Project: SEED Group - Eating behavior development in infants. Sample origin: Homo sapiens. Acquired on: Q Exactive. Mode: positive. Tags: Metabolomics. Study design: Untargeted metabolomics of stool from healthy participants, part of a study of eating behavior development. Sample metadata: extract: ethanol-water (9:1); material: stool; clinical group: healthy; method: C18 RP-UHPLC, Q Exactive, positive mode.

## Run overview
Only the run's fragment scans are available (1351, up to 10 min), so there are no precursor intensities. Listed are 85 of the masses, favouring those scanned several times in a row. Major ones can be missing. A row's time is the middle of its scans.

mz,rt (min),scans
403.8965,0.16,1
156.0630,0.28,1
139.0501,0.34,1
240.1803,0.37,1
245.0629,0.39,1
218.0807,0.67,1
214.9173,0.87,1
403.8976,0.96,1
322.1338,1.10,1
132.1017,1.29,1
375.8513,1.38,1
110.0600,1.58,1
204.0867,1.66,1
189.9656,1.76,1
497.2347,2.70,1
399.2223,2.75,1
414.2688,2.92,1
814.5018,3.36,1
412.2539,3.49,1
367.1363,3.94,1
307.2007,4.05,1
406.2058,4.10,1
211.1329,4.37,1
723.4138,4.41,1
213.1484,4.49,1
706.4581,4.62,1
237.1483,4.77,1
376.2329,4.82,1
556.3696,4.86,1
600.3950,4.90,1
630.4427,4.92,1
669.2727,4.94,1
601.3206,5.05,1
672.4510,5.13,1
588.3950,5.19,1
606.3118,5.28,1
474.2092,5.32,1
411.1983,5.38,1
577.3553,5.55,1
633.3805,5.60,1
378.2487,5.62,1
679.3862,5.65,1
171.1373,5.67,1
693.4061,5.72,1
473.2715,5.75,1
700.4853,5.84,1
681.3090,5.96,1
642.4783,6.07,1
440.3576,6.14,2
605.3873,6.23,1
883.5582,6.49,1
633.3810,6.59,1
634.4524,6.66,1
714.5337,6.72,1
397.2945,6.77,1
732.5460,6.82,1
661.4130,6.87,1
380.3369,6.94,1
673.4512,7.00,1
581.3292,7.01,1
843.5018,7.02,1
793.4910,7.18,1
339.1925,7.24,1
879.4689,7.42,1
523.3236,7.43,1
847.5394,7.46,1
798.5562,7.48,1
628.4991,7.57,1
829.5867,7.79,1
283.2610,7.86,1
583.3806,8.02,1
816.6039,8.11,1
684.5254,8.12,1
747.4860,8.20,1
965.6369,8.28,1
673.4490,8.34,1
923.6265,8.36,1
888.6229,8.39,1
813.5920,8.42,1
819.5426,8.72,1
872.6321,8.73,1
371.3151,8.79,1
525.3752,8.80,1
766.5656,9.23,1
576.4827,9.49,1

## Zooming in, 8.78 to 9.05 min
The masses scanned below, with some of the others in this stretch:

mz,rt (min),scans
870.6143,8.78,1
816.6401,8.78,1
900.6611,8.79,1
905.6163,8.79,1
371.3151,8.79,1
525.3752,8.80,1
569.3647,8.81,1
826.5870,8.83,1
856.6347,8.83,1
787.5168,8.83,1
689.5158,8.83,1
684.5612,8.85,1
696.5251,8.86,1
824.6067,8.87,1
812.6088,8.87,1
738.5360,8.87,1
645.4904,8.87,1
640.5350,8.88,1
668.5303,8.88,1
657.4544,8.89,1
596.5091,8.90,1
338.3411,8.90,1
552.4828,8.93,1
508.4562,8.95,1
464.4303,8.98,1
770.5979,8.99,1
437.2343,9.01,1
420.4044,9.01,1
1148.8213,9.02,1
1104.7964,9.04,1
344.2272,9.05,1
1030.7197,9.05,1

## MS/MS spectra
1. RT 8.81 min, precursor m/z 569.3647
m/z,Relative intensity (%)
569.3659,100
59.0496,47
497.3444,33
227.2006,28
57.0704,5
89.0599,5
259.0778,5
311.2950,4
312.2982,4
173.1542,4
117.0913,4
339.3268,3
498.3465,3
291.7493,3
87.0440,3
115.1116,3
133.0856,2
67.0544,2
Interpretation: Fragments with one fitting formula: 173.1542 C10H21O2+, 117.0913 C6H13O2+, 89.0599 C4H9O2+, 87.0440 C4H7O2+, 59.0496 C3H7O+, 57.0704 C4H9+. Tentative formulas, best first: C29H54NaO9+, score 0.34; C26H53N2O11+, score 0.15.

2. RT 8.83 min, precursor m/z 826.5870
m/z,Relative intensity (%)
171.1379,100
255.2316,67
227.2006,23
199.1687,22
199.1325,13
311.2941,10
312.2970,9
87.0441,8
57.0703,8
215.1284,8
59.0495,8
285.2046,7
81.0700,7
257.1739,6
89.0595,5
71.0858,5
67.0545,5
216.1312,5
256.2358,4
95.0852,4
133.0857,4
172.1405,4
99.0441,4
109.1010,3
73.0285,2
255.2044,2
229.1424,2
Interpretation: Fragments with one fitting formula: 89.0595 C4H9O2+, 87.0441 C4H7O2+, 81.0700 C6H9+, 59.0495 C3H7O+, 57.0703 C4H9+.

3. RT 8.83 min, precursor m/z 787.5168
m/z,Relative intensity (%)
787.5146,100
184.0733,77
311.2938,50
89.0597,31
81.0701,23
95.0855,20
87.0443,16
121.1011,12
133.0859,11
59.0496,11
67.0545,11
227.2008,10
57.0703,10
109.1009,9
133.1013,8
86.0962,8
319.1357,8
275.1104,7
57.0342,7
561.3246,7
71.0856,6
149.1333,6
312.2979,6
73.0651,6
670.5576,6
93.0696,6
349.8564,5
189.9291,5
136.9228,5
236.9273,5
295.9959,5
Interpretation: Fragments with one fitting formula: 149.1333 C11H17+, 121.1011 C9H13+, 109.1009 C8H13+, 95.0855 C7H11+, 93.0696 C7H9+, 89.0597 C4H9O2+, 87.0443 C4H7O2+, 86.0962 C5H12N+, 81.0701 C6H9+, 73.0651 C4H9O+, 71.0856 C5H11+, 67.0545 C5H7+, 59.0496 C3H7O+, 57.0703 C4H9+, 57.0342 C3H5O+. Often a marker: 89.0597 (polyethylene glycol unit); isomers are possible.

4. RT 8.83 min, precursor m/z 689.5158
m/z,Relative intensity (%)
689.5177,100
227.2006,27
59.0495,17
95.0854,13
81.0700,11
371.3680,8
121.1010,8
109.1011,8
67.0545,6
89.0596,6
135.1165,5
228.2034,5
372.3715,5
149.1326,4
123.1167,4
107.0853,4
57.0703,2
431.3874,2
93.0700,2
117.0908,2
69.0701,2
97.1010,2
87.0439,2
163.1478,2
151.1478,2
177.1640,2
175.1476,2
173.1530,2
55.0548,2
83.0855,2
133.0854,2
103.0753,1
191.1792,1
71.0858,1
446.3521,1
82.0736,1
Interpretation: [M+Na]+ of C36H74O10; a weak lead is CCCCCCCCCCCCOCC(C)OCC(C)OCC(C)OCC(C)OCC(C)OCC(C)OCCOCCOCCO or something close to it. Another ion of the same compound would help confirm this.
Peak formulas, by exact mass:
  689.5177 C36H74NaO10+ precursor
  371.3680 C27H47+
  227.2006 C14H27O2+
  191.1792 C14H23+
  177.1640 C13H21+
  175.1476 C13H19+
  173.1530 C10H21O2+
  163.1478 C12H19+
  151.1478 C11H19+
  149.1326 C11H17+
  135.1165 C10H15+
  123.1167 C9H15+
  121.1010 C9H13+
  117.0908 C6H13O2+
  109.1011 C8H13+
  107.0853 C8H11+
  103.0753 C5H11O2+
  97.1010 C7H13+
  95.0854 C7H11+
  93.0700 C7H9+
  87.0439 C4H7O2+
  83.0855 C6H11+
  81.0700 C6H9+
  71.0858 C5H11+
  69.0701 C5H9+
  67.0545 C5H7+
  59.0495 C3H7O+
  57.0703 C4H9+
  55.0548 C4H7+

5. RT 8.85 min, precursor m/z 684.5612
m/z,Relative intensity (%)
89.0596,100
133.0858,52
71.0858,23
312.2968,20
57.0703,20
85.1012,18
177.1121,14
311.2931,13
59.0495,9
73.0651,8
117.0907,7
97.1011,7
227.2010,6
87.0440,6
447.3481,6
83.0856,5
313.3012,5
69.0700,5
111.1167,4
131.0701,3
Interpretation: Appears at about the same time as scan 4, and the two masses fit one molecule, C36H74O10, as [M+Na]+ there and [M+NH4]+ here. Without that clue: [M+NH4]+ of C36H74O10; a weak lead is CCCCCCCCCCCCCCCCCCOCCOCCOCCOCCOCCOCCOCCOCCOCCO or something close to it.
Peak formulas, by exact mass:
  311.2931 C20H39O2+
  227.2010 C14H27O2+
  117.0907 C6H13O2+
  97.1011 C7H13+
  87.0440 C4H7O2+
  85.1012 C6H13+
  83.0856 C6H11+
  73.0651 C4H9O+
  71.0858 C5H11+
  69.0700 C5H9+
  59.0495 C3H7O+
  57.0703 C4H9+

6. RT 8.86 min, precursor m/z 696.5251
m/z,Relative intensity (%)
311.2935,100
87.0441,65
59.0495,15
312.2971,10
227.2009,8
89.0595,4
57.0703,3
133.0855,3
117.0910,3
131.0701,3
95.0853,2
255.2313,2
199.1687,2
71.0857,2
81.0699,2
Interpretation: [M+NH4]+ of C36H70O11; a weak lead is CCCCCCCCCCCCCCCCCC(=O)OCCOCCOCCOCCOCCOCCOCCOCCOC(C)=O or something close to it.
Peak formulas, by exact mass:
  311.2935 C20H39O2+
  227.2009 C14H27O2+
  89.0595 C4H9O2+
  87.0441 C4H7O2+
  59.0495 C3H7O+
Possible structures for C36H70O11 [M+NH4]+ (probability):
  CCCCCCCCCCCCCCCCCC(=O)OCCOCCOCCOCCOCCOCCOCCOCCOC(C)=O: 34%
  CCCCCCCCCCCCCCCCCC(=O)OCCOCCOCCOCCOCCOCCOCCOCCC(=O)OC: 27%
  not listed: 39%

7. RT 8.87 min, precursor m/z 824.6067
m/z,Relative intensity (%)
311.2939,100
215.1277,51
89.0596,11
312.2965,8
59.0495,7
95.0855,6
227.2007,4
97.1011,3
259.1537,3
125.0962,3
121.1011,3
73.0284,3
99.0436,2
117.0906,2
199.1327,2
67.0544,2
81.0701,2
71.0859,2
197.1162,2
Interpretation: Fragments with one fitting formula: 95.0855 C7H11+, 89.0596 C4H9O2+, 59.0495 C3H7O+.

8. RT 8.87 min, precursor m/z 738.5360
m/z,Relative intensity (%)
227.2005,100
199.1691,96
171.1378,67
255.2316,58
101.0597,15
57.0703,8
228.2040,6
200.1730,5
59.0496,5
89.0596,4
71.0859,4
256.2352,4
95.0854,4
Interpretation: Best ion formula, uncertain: C38H76NO12+.
Peak formulas, by exact mass:
  255.2316 C16H31O2+
  227.2005 C14H27O2+
  199.1691 C12H23O2+
  171.1378 C10H19O2+
  101.0597 C5H9O2+
  89.0596 C4H9O2+
  71.0859 C5H11+
  59.0496 C3H7O+
  57.0703 C4H9+

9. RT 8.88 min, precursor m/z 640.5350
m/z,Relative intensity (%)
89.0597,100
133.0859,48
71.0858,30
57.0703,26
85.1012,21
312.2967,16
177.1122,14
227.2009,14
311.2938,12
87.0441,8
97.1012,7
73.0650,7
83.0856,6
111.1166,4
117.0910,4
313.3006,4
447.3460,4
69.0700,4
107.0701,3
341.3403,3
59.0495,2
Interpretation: [M+NH4]+ of C34H70O9; a weak lead is CCCCCCCCCCCCCCCCCCOCCOCCOCCOCCOCCOCCOCCOCCO or something close to it.
Peak formulas, by exact mass:
  311.2938 C20H39O2+
  227.2009 C14H27O2+
  117.0910 C6H13O2+
  111.1166 C8H15+
  97.1012 C7H13+
  87.0441 C4H7O2+
  85.1012 C6H13+
  83.0856 C6H11+
  73.0650 C4H9O+
  71.0858 C5H11+
  57.0703 C4H9+

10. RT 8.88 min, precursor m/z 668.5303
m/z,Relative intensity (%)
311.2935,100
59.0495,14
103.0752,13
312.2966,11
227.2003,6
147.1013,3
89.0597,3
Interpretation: Likely CCCCCCCCCCCCCCCCCC(=O)OCCOCCOCCOCCOCCOCCOCCOCCOC or a close isomer (C35H70O10, [M+NH4]+).
Peak formulas, by exact mass:
  311.2935 C20H39O2+
  227.2003 C14H27O2+
  103.0752 C5H11O2+
  59.0495 C3H7O+

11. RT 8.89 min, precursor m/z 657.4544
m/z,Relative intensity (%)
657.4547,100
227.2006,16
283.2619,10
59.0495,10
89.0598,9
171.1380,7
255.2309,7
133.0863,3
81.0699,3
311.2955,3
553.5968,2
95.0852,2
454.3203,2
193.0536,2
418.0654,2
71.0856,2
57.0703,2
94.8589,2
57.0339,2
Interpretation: Fragments with one fitting formula: 171.1380 C10H19O2+, 95.0852 C7H11+, 89.0598 C4H9O2+, 81.0699 C6H9+, 71.0856 C5H11+, 59.0495 C3H7O+, 57.0703 C4H9+, 57.0339 C3H5O+. Often a marker: 89.0598 (polyethylene glycol unit); isomers are possible. Tentative formulas, best first: C36H65O10+, score 0.19.

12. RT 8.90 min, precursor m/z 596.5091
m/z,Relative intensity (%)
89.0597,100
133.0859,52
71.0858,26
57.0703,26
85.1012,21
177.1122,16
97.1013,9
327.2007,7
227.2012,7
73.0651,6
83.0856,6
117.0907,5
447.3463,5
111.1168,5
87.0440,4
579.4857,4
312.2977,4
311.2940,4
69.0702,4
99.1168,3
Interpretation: [M+NH4]+ of C32H66O8; a weak lead is CCCCCCCCCCCCCCCCCCOCCOCCOCCOCCOCCOCCOCCO or something close to it.
Peak formulas, by exact mass:
  579.4857 C32H67O8+ (loss of NH3)
  327.2007 C14H31O8+
  311.2940 C20H39O2+
  227.2012 C14H27O2+
  117.0907 C6H13O2+
  111.1168 C8H15+
  97.1013 C7H13+
  87.0440 C4H7O2+
  85.1012 C6H13+
  83.0856 C6H11+
  73.0651 C4H9O+
  71.0858 C5H11+
  57.0703 C4H9+

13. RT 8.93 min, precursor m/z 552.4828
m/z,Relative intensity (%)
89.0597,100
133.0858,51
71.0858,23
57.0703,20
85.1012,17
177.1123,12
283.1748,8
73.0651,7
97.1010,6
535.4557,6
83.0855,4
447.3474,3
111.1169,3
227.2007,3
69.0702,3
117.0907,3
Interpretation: [M+NH4]+ of C30H62O7; a weak lead is CCCCCCCCCCCCCCCCCCOCCOCCOCCOCCOCCOCCO or something close to it.
Peak formulas, by exact mass:
  535.4557 C30H63O7+ (loss of NH3)
  283.1748 C12H27O7+
  97.1010 C7H13+
  85.1012 C6H13+
  73.0651 C4H9O+
  71.0858 C5H11+
  57.0703 C4H9+

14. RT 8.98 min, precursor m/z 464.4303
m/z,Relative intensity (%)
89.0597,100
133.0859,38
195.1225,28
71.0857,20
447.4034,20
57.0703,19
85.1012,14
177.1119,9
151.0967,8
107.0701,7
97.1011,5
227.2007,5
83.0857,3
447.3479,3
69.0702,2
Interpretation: [M+NH4]+ of C26H54O5; a weak lead is 2-[2-[2-(2-octadecoxyethoxy)ethoxy]ethoxy]ethanol, CCCCCCCCCCCCCCCCCCOCCOCCOCCOCCO or something close to it.
Peak formulas, by exact mass:
  447.4034 C26H55O5+ (loss of NH3)
  227.2007 C14H27O2+
  195.1225 C8H19O5+
  151.0967 C6H15O4+
  107.0701 C4H11O3+
  97.1011 C7H13+
  85.1012 C6H13+
  71.0857 C5H11+
  57.0703 C4H9+

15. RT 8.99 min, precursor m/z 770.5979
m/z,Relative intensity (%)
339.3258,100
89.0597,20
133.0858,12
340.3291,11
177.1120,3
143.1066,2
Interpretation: Ion C40H84NO12+, likely [M+NH4]+ of C40H80O12; structure open.
Peak formulas, by exact mass:
  339.3258 C22H43O2+
  89.0597 C4H9O2+
Possible structures for C40H80O12 [M+NH4]+ (probability):
  CCCCCCCCCCCCCCCCCCCC(=O)OCCOCCOCCOCCOCCOCCOCCOCCOCCOCCO (in silico): 14%
  CCCCCCCCC=CCCCCCCCCOCCOCCOCCOCCOCCOCCOCCOCCOCCOCCOCCO (in silico): 3%
  not listed: 83%

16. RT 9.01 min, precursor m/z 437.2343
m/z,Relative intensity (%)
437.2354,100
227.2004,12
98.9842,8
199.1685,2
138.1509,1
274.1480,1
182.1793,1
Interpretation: Likely Nonaethylene glycol, OCCOCCOCCOCCOCCOCCOCCOCCOCCO (C18H38O10, [M+Na]+). Another ion of the same compound would help confirm this.
Peak formulas, by exact mass:
  437.2354 C18H38NaO10+ precursor
  227.2004 C14H27O2+
  199.1685 C12H23O2+

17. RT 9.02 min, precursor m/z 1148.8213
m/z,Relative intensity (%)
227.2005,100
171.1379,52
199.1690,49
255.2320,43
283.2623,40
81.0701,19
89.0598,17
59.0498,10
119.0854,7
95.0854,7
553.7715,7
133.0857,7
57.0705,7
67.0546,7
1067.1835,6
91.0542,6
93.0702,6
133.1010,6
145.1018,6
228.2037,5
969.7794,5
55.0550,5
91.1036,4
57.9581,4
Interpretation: Fragments with one fitting formula: 145.1018 C11H13+, 119.0854 C9H11+, 95.0854 C7H11+, 93.0702 C7H9+, 91.0542 C7H7+, 89.0598 C4H9O2+, 81.0701 C6H9+, 67.0546 C5H7+, 59.0498 C3H7O+, 57.0705 C4H9+. Often a marker: 89.0598 (polyethylene glycol unit); isomers are possible.

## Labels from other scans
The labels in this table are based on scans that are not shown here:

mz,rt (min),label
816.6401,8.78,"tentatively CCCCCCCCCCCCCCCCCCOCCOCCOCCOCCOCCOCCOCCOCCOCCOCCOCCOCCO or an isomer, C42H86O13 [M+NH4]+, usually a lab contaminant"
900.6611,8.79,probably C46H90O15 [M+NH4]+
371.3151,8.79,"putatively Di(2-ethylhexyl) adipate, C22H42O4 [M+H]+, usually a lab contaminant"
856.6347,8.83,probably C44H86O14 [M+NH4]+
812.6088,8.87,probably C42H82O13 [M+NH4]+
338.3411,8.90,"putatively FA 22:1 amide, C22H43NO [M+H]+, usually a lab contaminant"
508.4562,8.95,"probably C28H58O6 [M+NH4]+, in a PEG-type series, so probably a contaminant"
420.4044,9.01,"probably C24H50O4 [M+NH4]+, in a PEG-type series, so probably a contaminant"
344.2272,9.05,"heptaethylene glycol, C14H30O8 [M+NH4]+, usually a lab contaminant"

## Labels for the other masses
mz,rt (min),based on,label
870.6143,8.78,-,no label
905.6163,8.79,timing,probably [M+Na]+ of the molecule that gives 900.6611 (C46H90O15)
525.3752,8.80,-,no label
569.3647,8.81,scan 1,no label
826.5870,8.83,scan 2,no label
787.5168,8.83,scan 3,no label
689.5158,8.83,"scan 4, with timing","tentatively CCCCCCCCCCCCOCC(C)OCC(C)OCC(C)OCC(C)OCC(C)OCC(C)OCCOCCOCCO or an isomer, C36H74O10 [M+Na]+, usually a lab contaminant, though it may just be [M+Na]+ of the molecule that gives 684.5612 (C36H74O10), usually a lab contaminant"
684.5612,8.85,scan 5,"tentatively CCCCCCCCCCCCCCCCCCOCCOCCOCCOCCOCCOCCOCCOCCOCCO or an isomer, C36H74O10 [M+NH4]+, usually a lab contaminant"
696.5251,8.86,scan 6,"tentatively CCCCCCCCCCCCCCCCCC(=O)OCCOCCOCCOCCOCCOCCOCCOCCOC(C)=O or an isomer, C36H70O11 [M+NH4]+, usually a lab contaminant"
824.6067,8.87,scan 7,no label
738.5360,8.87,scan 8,tentatively C38H76NO12+
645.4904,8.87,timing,"probably [M+Na]+ of the molecule that gives 640.5350 (tentatively CCCCCCCCCCCCCCCCCCOCCOCCOCCOCCOCCOCCOCCOCCO or an isomer), usually a lab contaminant"
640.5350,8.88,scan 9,"tentatively CCCCCCCCCCCCCCCCCCOCCOCCOCCOCCOCCOCCOCCOCCO or an isomer, C34H70O9 [M+NH4]+, usually a lab contaminant"
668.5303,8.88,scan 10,"likely CCCCCCCCCCCCCCCCCC(=O)OCCOCCOCCOCCOCCOCCOCCOCCOC or an isomer, C35H70O10 [M+NH4]+, usually a lab contaminant"
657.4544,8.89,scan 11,no label
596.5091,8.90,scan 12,"tentatively CCCCCCCCCCCCCCCCCCOCCOCCOCCOCCOCCOCCOCCO or an isomer, C32H66O8 [M+NH4]+, usually a lab contaminant"
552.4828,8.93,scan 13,"tentatively CCCCCCCCCCCCCCCCCCOCCOCCOCCOCCOCCOCCO or an isomer, C30H62O7 [M+NH4]+, usually a lab contaminant"
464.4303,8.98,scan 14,"tentatively 2-[2-[2-(2-octadecoxyethoxy)ethoxy]ethoxy]ethanol or an isomer, C26H54O5 [M+NH4]+, usually a lab contaminant"
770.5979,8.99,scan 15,probably C40H80O12 [M+NH4]+
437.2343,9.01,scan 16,"likely Nonaethylene glycol, C18H38O10 [M+Na]+, usually a lab contaminant"
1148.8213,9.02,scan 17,no label
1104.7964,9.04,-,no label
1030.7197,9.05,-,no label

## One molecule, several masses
- At 8.79 min, 2 masses probably come from one molecule, C46H90O15: 900.6611 [M+NH4]+ and 905.6163 [M+Na]+.
- At 8.88 min, 2 masses probably come from one molecule, tentatively CCCCCCCCCCCCCCCCCCOCCOCCOCCOCCOCCOCCOCCOCCO or an isomer (C34H70O9), usually a lab contaminant: 640.5350 [M+NH4]+ and 645.4904 [M+Na]+.